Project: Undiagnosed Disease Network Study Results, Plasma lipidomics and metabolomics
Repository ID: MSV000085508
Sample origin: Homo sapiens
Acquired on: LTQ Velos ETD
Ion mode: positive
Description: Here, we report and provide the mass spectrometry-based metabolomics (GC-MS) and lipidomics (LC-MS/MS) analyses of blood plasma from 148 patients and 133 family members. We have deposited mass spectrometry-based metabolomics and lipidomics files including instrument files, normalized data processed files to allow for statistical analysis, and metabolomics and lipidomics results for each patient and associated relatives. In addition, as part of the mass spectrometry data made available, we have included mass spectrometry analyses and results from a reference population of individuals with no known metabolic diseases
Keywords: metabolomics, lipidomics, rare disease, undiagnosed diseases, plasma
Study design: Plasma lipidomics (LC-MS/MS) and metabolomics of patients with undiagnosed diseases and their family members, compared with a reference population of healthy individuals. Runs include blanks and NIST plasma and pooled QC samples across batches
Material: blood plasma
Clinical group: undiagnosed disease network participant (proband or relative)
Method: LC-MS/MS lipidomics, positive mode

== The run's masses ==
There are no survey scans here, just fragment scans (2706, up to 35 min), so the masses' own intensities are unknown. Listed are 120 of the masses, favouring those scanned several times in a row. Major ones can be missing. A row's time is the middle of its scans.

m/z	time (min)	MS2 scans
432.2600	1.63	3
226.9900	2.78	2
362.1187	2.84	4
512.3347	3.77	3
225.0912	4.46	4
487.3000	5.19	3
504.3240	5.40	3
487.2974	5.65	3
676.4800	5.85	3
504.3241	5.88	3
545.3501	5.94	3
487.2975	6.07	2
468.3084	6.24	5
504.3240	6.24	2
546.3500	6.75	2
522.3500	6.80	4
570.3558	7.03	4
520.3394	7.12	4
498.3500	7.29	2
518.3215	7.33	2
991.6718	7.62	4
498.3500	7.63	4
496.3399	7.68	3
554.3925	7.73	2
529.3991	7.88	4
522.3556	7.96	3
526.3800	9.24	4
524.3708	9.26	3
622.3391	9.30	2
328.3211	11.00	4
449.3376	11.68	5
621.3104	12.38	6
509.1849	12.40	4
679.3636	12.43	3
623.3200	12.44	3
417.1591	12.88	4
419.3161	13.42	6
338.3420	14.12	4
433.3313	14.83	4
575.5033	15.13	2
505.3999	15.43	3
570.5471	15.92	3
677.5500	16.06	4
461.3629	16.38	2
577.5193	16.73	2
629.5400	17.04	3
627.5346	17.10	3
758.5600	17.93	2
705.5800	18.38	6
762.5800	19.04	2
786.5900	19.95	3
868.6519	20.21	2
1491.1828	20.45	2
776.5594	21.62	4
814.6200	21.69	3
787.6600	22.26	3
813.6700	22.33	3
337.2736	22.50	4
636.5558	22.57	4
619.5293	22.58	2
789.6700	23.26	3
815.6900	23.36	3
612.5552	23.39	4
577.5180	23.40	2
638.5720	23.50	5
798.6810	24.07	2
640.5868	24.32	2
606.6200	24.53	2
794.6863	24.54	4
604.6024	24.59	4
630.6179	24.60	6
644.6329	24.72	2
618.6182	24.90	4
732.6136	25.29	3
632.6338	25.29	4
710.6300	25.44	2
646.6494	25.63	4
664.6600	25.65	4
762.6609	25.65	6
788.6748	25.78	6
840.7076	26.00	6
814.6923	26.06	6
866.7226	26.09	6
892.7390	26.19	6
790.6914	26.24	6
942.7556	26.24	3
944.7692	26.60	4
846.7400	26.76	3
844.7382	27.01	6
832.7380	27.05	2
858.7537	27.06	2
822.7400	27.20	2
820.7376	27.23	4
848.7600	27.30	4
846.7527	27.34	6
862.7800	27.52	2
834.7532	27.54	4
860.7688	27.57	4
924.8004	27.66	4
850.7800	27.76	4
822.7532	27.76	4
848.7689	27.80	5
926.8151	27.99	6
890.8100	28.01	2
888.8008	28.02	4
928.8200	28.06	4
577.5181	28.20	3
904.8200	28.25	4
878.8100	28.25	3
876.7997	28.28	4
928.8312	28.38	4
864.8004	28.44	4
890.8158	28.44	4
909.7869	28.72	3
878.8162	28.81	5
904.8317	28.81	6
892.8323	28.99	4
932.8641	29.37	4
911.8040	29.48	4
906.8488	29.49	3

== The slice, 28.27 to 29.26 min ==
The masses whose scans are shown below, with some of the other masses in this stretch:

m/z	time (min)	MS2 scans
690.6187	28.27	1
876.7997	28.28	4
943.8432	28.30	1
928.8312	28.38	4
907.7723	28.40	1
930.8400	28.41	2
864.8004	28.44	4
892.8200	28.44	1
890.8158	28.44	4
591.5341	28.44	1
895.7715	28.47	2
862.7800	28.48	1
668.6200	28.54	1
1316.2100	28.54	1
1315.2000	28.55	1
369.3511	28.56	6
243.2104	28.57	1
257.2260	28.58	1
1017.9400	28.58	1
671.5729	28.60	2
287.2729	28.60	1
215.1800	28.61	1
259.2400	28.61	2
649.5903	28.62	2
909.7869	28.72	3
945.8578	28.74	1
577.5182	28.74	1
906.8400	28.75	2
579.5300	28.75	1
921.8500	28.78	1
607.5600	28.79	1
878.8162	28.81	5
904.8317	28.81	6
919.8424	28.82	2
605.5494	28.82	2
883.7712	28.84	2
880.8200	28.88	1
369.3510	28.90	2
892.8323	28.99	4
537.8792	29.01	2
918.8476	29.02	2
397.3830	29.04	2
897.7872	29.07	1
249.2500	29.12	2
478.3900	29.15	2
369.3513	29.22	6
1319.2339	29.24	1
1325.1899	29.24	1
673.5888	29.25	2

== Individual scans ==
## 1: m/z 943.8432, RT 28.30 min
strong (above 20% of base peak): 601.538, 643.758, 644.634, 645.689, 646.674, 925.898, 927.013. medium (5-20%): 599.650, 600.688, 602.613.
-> Ion formula probably C59H111N2O6+. This ion alone may not settle the call.

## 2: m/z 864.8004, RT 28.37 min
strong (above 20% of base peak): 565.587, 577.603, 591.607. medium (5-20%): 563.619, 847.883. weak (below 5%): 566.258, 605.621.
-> Composition C54H106NO6+; not identified further. This scan alone may not settle the call.

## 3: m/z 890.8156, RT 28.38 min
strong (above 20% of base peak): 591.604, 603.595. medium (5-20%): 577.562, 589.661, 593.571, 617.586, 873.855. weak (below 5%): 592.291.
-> Composition C56H108NO6+; not identified further. This scan alone may not settle the call.

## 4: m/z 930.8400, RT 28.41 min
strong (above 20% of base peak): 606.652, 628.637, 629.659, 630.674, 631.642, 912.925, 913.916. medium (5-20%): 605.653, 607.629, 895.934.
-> Ion formula probably C59H110NO6+. The selected precursor is its M+2 isotope peak.

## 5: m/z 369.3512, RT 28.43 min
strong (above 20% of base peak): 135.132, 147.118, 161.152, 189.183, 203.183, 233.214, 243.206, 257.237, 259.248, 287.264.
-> Ion formula probably C27H45+. This scan alone may not settle the call. Some main peaks are unassigned, so the spectrum may be mixed.

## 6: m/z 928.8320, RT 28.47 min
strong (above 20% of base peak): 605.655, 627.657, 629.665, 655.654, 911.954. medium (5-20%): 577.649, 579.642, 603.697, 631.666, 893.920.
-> Ion formula probably C59H110NO6+.

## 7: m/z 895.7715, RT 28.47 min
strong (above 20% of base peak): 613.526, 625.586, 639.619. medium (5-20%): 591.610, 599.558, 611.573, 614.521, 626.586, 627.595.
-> Composition C56H104NaO6+; not identified further. This scan alone may not settle the call.

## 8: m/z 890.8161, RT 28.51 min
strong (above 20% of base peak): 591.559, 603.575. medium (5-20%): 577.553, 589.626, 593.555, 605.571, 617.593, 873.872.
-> Ion formula probably C56H108NO6+. This scan alone may not settle the call. (p = 0.83).
Annotated peaks: 577.553: C38H73O3+

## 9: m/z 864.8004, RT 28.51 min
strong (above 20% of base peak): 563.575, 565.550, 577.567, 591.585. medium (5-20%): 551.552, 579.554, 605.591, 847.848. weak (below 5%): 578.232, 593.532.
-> Ion formula probably C54H106NO6+. This scan alone may not settle the call.

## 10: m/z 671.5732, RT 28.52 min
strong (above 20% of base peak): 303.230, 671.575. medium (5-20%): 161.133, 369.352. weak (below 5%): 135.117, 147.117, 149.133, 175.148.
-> Tentatively the lipid CE 18:2 (C45H76O2, [M+Na]+). (p = 0.58).
Annotated peaks: 671.575: C45H76NaO2+ precursor; 369.352: C27H45+; 303.230: C18H32NaO2+; 161.133: C12H17+; 147.117: C11H15+

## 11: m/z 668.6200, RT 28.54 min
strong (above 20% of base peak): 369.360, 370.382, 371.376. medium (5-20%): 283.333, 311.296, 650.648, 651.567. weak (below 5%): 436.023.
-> Ion formula probably C41H82NO5+. This scan alone may not settle the call. (p = 0.72).
Annotated peaks: 311.296: C20H39O2+

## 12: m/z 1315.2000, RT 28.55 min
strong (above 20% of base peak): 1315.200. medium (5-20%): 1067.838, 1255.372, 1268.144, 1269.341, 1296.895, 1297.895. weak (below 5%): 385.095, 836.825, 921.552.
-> Composition C90H156NO4+; not identified further. This ion alone may not settle the call.

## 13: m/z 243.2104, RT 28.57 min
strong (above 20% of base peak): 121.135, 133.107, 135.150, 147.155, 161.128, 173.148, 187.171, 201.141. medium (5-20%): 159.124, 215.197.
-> Composition C18H27+; not identified further. This scan alone may not settle the call. Some main peaks are unassigned, so the spectrum may be mixed.

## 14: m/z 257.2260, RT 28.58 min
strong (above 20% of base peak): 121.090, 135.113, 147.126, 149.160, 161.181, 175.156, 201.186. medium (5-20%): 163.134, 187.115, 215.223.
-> Composition C19H29+; not identified further. This scan alone may not settle the call. Some main peaks are unassigned, so the spectrum may be mixed.

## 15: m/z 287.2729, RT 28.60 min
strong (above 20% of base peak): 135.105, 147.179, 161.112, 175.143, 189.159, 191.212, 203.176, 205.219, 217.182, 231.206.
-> Composition C21H35+; not identified further. This scan alone may not settle the call. Some main peaks are unassigned, so the spectrum may be mixed.

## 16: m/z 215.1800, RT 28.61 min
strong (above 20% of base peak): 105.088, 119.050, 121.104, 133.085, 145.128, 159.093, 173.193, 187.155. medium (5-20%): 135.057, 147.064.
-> No annotation.

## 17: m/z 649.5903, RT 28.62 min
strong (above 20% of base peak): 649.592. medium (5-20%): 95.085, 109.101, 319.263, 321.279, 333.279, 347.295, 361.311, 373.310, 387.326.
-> Appears at about the same time as scan 10, and the two masses fit one molecule, C45H76O2, as [M+Na]+ there and [M+H]+ here. Tentatively the lipid CE 18:2 (C45H76O2, [M+H]+). (p = 0.51).
Annotated peaks: 649.592: C45H77O2+ precursor; 387.326: C26H43O2+; 373.310: C25H41O2+; 361.311: C24H41O2+; 347.295: C23H39O2+; 333.279: C22H37O2+; 321.279: C21H37O2+; 319.263: C21H35O2+; 109.101: C8H13+; 95.085: C7H11+

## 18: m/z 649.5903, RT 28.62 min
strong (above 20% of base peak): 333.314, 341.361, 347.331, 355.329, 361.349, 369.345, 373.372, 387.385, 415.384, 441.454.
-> Elutes with scan 10, and together they fit one molecule, C45H76O2, as [M+Na]+ there and [M+H]+ here. So this ion is probably C45H77O2+.

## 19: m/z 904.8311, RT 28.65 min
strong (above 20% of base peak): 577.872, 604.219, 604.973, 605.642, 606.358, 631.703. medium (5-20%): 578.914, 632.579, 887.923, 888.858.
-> Ion formula probably C57H110NO6+. Some main peaks are unassigned, so the spectrum may be mixed.

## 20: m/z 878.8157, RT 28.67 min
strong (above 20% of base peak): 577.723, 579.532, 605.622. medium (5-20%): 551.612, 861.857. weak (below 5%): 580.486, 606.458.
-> Ion formula probably C55H108NO6+.

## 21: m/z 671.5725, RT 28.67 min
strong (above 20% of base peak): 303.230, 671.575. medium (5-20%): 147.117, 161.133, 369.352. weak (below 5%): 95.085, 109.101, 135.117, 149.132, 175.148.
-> Tentatively the lipid CE 18:2 (C45H76O2, [M+Na]+). (p = 0.58).
Annotated peaks: 671.575: C45H76NaO2+ precursor; 369.352: C27H45+; 303.230: C18H32NaO2+; 161.133: C12H17+; 147.117: C11H15+; 135.117: C10H15+

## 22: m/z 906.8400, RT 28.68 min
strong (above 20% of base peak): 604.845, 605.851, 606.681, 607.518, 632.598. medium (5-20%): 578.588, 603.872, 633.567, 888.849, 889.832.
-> Ion formula probably C57H110NO6+. The selected precursor is its M+2 isotope peak.

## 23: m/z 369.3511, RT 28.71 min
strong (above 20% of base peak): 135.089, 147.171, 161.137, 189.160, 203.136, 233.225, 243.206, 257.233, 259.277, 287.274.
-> Ion formula probably C27H45+. This scan alone may not settle the call. Some main peaks are unassigned, so the spectrum may be mixed.

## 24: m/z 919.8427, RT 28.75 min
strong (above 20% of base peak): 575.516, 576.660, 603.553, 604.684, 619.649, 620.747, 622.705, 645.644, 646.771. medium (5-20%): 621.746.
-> Ion formula probably C57H111N2O6+. This ion alone may not settle the call.

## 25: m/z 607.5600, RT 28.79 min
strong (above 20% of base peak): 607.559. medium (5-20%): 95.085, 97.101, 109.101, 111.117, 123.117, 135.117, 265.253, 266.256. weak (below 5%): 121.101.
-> Fragments with one fitting formula: 135.117 C10H15+, 123.117 C9H15+, 121.101 C9H13+, 111.117 C8H15+, 109.101 C8H13+, 97.101 C7H13+, 95.085 C7H11+.

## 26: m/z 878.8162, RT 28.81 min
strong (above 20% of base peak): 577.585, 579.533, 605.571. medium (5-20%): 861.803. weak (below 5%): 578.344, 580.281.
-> Composition C55H108NO6+; not identified further. This scan alone may not settle the call.

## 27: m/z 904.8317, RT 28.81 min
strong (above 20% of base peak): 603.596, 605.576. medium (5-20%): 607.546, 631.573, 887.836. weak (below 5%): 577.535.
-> Composition C57H110NO6+; not identified further. (p = 0.93) Likely class: Glycerolipids. This scan alone may not settle the call.

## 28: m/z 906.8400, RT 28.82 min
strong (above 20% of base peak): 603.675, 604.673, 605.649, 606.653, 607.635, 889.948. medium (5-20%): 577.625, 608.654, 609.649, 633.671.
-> Ion formula probably C57H110NO6+. The selected precursor is its M+2 isotope peak.

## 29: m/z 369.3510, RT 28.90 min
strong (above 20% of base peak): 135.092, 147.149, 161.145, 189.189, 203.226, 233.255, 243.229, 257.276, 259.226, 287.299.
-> Composition C27H45+; not identified further. This scan alone may not settle the call. Some main peaks are unassigned, so the spectrum may be mixed.

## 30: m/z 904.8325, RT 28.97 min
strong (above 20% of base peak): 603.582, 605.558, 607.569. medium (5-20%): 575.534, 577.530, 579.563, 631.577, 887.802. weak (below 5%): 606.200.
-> Ion formula probably C57H110NO6+.

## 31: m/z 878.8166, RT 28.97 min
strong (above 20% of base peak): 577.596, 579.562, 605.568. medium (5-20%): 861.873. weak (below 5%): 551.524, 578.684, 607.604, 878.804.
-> Ion formula probably C55H108NO6+. This scan alone may not settle the call.

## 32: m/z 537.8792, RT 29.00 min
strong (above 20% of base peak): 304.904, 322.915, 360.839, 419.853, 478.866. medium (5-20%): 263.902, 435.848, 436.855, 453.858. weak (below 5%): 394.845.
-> Reads as inorganic or metal-containing ion. (p = 0.80)

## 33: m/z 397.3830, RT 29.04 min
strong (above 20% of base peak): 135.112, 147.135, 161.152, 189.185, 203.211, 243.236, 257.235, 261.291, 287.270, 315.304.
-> Ion formula probably C29H49+. This scan alone may not settle the call. Some main peaks are unassigned, so the spectrum may be mixed.

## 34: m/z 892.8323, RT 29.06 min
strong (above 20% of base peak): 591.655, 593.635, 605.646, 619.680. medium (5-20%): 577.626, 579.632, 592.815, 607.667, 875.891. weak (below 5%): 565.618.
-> Ion formula probably C56H110NO6+. This scan alone may not settle the call.

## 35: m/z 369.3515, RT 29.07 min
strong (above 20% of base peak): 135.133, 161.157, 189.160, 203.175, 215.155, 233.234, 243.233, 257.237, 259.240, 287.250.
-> Ion formula probably C27H45+. This scan alone may not settle the call. Some main peaks are unassigned, so the spectrum may be mixed.

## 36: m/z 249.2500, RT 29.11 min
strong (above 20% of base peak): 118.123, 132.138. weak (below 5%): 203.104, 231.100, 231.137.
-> No confident match or formula.

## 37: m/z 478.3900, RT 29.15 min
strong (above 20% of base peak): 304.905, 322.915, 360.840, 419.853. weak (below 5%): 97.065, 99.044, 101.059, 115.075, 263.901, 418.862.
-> Ion formula probably C29H52NO4+. This scan alone may not settle the call. Some main peaks are unassigned, so the spectrum may be mixed.

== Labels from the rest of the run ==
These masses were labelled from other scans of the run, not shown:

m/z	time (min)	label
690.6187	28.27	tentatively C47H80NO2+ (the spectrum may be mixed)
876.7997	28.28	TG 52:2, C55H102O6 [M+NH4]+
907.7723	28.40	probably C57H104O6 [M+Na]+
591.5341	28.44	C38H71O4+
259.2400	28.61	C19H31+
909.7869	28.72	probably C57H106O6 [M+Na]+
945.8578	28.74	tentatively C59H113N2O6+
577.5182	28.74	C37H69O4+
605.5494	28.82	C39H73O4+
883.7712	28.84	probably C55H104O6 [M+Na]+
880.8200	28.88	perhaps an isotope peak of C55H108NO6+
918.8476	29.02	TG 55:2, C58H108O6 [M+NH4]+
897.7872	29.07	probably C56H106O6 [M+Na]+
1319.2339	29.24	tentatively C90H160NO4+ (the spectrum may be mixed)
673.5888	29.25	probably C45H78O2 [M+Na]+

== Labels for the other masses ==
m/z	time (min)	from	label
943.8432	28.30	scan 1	tentatively C59H111N2O6+
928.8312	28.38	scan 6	tentatively C59H110NO6+
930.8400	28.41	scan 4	perhaps an isotope peak of C59H110NO6+
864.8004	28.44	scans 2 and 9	probably C54H106NO6+
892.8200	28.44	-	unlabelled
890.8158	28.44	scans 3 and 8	probably C56H108NO6+
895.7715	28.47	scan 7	probably C56H104NaO6+
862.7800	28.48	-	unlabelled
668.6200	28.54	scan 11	tentatively C41H82NO5+
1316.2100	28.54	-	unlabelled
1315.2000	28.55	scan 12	probably C90H156NO4+
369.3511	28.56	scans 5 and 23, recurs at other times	tentatively C27H45+ (the spectrum may be mixed) (perhaps background, or a peak's tail)
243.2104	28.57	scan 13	probably C18H27+ (the spectrum may be mixed)
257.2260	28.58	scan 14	probably C19H29+ (the spectrum may be mixed)
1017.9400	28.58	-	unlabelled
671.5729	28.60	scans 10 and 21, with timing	probably [M+Na]+ of the molecule that gives 649.5903 (tentatively CE 18:2)
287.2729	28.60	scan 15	probably C21H35+ (the spectrum may be mixed)
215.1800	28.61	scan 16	unlabelled
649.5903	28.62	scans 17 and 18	tentatively CE 18:2, C45H76O2 [M+H]+
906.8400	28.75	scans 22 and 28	perhaps an isotope peak of C57H110NO6+
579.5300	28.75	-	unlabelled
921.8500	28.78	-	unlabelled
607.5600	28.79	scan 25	unlabelled
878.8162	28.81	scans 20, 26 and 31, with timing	probably [M+NH4]+ of the molecule that gives 883.7712 (C55H104O6)
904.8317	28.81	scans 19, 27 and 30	tentatively C57H110NO6+ (the spectrum may be mixed)
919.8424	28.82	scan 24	tentatively C57H111N2O6+
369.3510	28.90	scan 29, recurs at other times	probably C27H45+ (the spectrum may be mixed) (perhaps background, or a peak's tail)
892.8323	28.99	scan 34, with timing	probably [M+NH4]+ of the molecule that gives 897.7872 (C56H106O6)
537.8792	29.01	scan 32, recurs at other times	probably an inorganic or metal-containing ion (perhaps background, or a peak's tail)
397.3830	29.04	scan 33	tentatively C29H49+ (the spectrum may be mixed)
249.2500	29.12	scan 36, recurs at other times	unlabelled (perhaps background, or a peak's tail)
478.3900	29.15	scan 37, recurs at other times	tentatively C29H52NO4+ (the spectrum may be mixed) (perhaps background, or a peak's tail)
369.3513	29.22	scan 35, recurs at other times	tentatively C27H45+ (the spectrum may be mixed) (perhaps background, or a peak's tail)
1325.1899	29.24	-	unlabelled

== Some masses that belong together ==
- At 28.62 min, 2 masses probably come from one molecule, tentatively CE 18:2 (C45H76O2): 649.5903 [M+H]+ and 671.5729 [M+Na]+.
- At 28.84 min, 2 masses probably come from one molecule, C55H104O6: 883.7712 [M+Na]+ and 878.8162 [M+NH4]+.
- At 29.07 min, 2 masses probably come from one molecule, C56H106O6: 897.7872 [M+Na]+ and 892.8323 [M+NH4]+.